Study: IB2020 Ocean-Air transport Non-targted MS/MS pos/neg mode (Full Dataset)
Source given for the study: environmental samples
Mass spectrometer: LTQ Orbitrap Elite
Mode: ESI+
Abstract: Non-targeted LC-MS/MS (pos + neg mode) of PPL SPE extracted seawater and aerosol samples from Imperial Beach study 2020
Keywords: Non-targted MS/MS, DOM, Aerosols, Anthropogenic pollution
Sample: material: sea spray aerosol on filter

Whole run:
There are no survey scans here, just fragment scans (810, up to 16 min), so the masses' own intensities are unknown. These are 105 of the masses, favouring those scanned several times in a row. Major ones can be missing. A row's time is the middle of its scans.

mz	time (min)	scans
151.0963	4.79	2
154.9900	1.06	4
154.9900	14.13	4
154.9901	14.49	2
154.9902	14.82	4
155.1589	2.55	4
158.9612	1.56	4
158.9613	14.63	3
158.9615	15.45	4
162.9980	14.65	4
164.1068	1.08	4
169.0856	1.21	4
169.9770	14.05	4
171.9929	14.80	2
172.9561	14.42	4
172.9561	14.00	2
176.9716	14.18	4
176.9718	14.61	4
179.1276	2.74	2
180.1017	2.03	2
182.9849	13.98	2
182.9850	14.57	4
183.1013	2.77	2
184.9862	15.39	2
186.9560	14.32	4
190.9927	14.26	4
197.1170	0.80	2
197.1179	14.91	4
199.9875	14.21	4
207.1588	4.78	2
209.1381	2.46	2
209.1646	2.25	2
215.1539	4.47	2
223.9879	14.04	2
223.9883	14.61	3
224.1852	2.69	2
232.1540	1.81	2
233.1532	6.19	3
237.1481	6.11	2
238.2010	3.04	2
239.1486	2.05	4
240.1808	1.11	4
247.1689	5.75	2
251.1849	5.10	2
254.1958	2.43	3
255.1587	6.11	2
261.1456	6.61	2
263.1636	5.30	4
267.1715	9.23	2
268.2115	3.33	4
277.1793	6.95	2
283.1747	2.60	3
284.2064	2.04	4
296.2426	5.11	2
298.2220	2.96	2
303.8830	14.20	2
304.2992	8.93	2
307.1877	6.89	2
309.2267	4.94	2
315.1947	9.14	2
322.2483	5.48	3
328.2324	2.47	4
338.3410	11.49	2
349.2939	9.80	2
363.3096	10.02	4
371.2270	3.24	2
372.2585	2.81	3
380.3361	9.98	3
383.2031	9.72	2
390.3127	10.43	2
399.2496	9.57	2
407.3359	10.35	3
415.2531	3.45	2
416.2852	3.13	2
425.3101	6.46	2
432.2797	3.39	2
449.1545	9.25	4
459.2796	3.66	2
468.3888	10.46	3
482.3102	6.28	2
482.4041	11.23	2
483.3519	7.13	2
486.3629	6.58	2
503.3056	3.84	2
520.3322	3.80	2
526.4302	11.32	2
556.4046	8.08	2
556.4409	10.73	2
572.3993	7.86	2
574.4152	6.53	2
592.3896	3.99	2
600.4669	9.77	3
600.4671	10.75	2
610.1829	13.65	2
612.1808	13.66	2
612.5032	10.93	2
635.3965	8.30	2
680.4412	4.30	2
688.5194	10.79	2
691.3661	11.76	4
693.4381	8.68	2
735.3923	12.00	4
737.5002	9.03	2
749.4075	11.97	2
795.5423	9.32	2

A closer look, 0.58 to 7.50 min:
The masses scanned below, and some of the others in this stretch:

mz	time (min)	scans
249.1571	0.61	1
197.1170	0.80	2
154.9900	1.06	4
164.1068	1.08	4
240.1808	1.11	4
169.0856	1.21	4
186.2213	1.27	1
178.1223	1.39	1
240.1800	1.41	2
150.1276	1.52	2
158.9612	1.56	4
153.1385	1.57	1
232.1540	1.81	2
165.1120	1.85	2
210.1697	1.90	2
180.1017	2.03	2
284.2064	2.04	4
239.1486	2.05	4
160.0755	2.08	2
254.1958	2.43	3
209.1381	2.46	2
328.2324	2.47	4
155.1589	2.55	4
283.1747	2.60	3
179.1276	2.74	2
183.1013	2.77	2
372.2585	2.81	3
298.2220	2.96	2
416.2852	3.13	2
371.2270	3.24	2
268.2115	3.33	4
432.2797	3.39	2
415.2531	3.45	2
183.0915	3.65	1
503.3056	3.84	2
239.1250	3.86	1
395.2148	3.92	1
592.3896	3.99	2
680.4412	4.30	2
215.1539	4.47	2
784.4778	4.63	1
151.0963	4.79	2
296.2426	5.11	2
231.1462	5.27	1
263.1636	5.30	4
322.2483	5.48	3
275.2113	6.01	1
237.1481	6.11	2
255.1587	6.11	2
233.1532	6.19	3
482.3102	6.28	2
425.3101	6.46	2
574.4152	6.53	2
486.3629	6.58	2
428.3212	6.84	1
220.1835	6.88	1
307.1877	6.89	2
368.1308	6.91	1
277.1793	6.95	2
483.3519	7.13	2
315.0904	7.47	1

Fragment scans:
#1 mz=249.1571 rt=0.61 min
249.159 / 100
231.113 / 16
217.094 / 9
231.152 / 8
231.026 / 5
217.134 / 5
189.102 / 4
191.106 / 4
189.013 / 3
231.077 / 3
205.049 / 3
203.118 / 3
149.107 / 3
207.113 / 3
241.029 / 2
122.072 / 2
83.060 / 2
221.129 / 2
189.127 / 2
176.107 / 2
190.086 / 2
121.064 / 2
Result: Fragments with one fitting formula: 83.060 C4H7N2+.

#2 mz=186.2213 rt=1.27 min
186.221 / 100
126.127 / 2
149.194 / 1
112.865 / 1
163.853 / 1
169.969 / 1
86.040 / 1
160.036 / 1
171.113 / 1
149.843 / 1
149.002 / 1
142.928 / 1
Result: Ion formula probably C12H28N+.

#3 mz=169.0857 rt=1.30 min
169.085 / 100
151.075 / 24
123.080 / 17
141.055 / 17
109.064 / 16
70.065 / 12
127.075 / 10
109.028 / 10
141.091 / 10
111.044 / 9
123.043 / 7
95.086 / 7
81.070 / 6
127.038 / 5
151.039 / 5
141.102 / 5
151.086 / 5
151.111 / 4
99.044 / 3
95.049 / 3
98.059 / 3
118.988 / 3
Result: Precursor loses H2O to 151.075, C2H4 to 141.055, CH2O2 to 123.080, C2H4O2 to 109.064. Fragments with one fitting formula: 141.091 C8H13O2+, 141.055 C7H9O3+, 127.075 C7H11O2+, 127.038 C6H7O3+, 123.080 C8H11O+, 123.043 C7H7O2+, 111.044 C6H7O2+, 109.064 C7H9O+, 109.028 C6H5O2+, 99.044 C5H7O2+, 98.059 C5H8NO+, 95.086 C7H11+, 95.049 C6H7O+, 81.070 C6H9+.

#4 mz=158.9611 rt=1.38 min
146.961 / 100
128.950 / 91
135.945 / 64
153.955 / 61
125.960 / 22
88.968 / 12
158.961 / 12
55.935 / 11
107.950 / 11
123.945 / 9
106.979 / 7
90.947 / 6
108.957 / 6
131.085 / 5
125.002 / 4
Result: Likely inorganic or metal-containing ion. (p = 0.80)

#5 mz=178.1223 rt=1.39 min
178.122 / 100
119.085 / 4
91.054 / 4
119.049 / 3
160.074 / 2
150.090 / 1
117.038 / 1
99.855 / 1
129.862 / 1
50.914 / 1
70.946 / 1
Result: Ion C11H16NO+, likely [M+H]+ of C11H15NO; structure open. (p = 0.74).
Structure candidates for C11H15NO [M+H]+, most likely first:
  CC(=O)NC(C)Cc1ccccc1: 0.10
  Mephedrone, CNC(C)C(=O)c1ccc(C)cc1: 0.04
  not listed: 0.86
Peak assignments:
  91.054 C7H7+ loss of C4H9NO
  119.049 C8H7O+ loss of C3H9N
  119.085 C9H11+ loss of C2H5NO
  150.090 C9H12NO+ loss of C2H4
  178.122 C11H16NO+ (precursor)

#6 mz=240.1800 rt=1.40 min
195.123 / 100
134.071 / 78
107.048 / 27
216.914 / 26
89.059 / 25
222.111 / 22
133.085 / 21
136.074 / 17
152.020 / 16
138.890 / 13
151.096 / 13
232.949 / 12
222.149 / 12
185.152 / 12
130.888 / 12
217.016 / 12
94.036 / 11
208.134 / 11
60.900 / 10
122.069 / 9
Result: The ion is C10H26NO5+. A better scan would help confirm this.

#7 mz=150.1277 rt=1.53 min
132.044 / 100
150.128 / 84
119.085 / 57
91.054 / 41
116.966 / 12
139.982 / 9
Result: The ion is C10H16N+.

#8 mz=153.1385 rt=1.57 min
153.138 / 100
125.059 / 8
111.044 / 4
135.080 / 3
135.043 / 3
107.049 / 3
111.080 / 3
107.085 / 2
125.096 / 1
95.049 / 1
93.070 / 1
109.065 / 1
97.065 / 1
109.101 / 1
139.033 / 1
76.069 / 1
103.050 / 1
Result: Ion formula probably C9H17N2+. This spectrum alone may not be enough to confirm it.

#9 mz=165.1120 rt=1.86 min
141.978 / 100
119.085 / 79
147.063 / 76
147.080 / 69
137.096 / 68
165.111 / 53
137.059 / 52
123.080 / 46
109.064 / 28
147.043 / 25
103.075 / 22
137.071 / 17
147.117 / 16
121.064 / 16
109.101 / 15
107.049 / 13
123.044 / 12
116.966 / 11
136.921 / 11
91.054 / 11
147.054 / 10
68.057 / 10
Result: The ion is C7H17O4+. A better scan would help confirm this.

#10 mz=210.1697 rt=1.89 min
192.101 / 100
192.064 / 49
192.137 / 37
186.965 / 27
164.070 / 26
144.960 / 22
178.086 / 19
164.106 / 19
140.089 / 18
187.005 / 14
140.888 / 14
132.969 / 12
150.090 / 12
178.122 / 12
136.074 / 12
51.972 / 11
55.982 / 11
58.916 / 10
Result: Ion formula probably C9H24NO4+. Another ion of the same compound would help confirm this.

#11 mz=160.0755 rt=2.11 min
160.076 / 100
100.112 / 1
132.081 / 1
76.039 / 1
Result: Ion C10H10NO+, likely [M+H]+ of C10H9NO; structure open.

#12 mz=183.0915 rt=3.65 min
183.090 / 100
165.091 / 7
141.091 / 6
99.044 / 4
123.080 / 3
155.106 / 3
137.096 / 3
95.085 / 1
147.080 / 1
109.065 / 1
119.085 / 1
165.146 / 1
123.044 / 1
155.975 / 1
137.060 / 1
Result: Fragments with one fitting formula: 119.085 C9H11+, 95.085 C7H11+.

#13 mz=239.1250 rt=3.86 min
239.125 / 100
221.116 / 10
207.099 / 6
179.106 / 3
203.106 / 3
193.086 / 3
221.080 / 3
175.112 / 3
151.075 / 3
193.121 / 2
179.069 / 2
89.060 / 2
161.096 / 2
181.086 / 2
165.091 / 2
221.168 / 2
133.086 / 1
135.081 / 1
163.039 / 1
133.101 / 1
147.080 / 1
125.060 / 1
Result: Ion formula probably C11H20NaO4+.

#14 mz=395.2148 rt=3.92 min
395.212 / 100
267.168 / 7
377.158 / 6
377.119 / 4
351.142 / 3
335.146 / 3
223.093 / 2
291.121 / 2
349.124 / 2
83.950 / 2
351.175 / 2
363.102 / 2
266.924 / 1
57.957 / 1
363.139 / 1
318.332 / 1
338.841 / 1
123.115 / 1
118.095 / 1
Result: The ion is C18H32N2NaO6+. Another ion of the same compound would help confirm this.

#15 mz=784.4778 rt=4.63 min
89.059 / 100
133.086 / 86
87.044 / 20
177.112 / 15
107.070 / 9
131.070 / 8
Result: Fragments with one fitting formula: 133.086 C6H13O3+, 131.070 C6H11O3+, 107.070 C4H11O3+, 89.059 C4H9O2+, 87.044 C4H7O2+. Possible markers: 133.086 (polyethylene glycol unit), 89.059 (polyethylene glycol unit).

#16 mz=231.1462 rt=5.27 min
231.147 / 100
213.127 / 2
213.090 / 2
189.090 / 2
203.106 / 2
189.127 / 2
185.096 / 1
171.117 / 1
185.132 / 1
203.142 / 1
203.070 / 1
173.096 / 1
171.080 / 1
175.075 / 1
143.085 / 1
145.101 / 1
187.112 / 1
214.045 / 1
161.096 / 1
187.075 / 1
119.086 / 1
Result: Ion formula probably C12H20N2NaO+. Another ion of the same compound would help confirm this.

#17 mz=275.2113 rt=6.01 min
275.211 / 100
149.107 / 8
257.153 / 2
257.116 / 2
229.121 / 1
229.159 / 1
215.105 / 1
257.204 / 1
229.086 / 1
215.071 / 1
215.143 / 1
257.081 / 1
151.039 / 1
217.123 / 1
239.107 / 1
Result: Ion C17H27N2O+, likely [M+H]+ of C17H26N2O; structure open. (p = 0.76).
Structure candidates for C17H26N2O [M+H]+, most likely first:
  N-Octanoylnornicotine, CCCCCCCC(=O)N1CCCC1c1cccnc1: 0.11
  6-methyl-1-[(2S)-2-pyridin-3-ylpyrrolidin-1-yl]heptan-1-one, CC(C)CCCCC(=O)N1CCCC1c1cccnc1: 0.05
  not listed: 0.84
Peak assignments:
  149.107 C9H13N2+
  215.143 C15H19O+ loss of C2H8N2
  229.159 C16H21O+ loss of CH6N2
  275.211 C17H27N2O+ (precursor)

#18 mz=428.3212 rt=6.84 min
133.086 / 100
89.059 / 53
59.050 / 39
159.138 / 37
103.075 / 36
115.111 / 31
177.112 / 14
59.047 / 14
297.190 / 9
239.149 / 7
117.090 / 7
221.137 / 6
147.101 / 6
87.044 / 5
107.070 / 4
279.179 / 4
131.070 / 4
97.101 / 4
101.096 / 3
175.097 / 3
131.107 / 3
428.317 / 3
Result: Ion C20H46NO8+, likely [M+NH4]+ of C20H42O8; structure open. (p = 0.99). Likely class: Organooxygen compounds.
Peak assignments:
  59.050 C3H7O+
  87.044 C4H7O2+
  89.059 C4H9O2+
  103.075 C5H11O2+
  107.070 C4H11O3+
  115.111 C7H15O+
  117.090 C6H13O2+
  131.070 C6H11O3+
  133.086 C6H13O3+
  147.101 C7H15O3+
  159.138 C9H19O2+
  177.112 C8H17O4+
  221.137 C10H21O5+
  239.149 C10H23O6+
  297.190 C13H29O7+
  428.317 C20H46NO8+ (precursor)

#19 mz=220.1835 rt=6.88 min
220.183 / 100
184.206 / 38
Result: Ion formula probably C12H27ClN+. (p = 0.80).
Peak assignments:
  184.206 C12H26N+ loss of HCl
  220.183 C12H27ClN+ (precursor)

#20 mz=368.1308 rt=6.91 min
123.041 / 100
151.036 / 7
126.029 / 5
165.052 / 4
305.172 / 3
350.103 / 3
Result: Formula candidates: C15H23NNaO8+, score 0.17.

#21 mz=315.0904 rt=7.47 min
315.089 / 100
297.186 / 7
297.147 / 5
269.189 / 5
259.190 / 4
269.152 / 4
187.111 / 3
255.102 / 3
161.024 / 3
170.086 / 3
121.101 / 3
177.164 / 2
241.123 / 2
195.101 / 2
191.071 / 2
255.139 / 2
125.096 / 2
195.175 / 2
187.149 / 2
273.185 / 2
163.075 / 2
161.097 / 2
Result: Fragments with one fitting formula: 125.096 C8H13O+.

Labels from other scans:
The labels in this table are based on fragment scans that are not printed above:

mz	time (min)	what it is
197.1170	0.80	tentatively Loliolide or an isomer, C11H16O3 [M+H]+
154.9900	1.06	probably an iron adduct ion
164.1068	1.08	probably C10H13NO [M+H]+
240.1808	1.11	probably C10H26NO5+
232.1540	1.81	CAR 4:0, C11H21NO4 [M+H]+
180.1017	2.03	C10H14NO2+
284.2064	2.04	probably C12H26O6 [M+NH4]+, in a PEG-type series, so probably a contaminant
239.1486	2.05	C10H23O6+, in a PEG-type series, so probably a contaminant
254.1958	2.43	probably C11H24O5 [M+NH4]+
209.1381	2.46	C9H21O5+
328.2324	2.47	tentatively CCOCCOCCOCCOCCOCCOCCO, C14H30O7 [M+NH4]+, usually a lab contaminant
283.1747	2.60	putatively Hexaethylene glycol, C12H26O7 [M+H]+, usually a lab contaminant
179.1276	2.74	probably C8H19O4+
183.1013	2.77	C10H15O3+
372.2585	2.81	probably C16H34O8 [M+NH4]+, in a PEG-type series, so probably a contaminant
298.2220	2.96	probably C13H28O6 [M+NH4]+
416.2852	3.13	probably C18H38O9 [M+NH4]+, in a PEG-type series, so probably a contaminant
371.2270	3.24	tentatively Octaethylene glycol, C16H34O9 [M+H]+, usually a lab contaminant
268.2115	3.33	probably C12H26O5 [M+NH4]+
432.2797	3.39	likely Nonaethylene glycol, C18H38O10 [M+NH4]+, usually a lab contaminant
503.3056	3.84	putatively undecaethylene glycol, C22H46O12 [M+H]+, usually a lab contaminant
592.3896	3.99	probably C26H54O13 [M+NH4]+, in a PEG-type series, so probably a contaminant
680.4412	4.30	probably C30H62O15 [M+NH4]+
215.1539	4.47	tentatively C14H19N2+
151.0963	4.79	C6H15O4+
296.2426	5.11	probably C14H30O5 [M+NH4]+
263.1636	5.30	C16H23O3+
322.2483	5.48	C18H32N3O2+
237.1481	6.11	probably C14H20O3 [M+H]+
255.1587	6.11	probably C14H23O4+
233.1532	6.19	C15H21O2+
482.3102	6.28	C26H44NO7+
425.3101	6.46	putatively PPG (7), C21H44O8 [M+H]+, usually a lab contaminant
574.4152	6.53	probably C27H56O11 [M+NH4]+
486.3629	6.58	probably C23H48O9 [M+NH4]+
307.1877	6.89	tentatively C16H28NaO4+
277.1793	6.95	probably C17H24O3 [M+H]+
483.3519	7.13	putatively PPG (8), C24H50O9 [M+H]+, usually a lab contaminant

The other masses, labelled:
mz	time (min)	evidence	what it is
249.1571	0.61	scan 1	unknown
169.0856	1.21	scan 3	unknown
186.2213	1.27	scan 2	tentatively C12H28N+
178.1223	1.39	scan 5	probably C11H15NO [M+H]+
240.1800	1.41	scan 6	probably C10H26NO5+
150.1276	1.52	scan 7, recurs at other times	probably C10H16N+ (perhaps background, or a peak's tail)
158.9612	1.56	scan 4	probably an inorganic or metal-containing ion
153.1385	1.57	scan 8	tentatively C9H17N2+
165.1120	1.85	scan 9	probably C7H17O4+
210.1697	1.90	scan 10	tentatively C9H24NO4+
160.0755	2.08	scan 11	probably C10H9NO [M+H]+
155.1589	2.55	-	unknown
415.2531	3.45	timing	probably [M+H]+ of the molecule that gives 432.2797 (likely Nonaethylene glycol), usually a lab contaminant
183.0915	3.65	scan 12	unknown
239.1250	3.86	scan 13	tentatively C11H20NaO4+
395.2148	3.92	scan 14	probably C18H32N2NaO6+
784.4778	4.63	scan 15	unknown
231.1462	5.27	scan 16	tentatively C12H20N2NaO+
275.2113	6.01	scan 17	probably C17H26N2O [M+H]+
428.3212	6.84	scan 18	probably C20H42O8 [M+NH4]+
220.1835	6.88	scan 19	tentatively C12H27ClN+
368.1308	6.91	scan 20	unknown
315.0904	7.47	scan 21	unknown

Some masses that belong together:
- At 3.39 min, 2 masses probably come from one molecule, likely Nonaethylene glycol (C18H38O10), usually a lab contaminant: 432.2797 [M+NH4]+ and 415.2531 [M+H]+.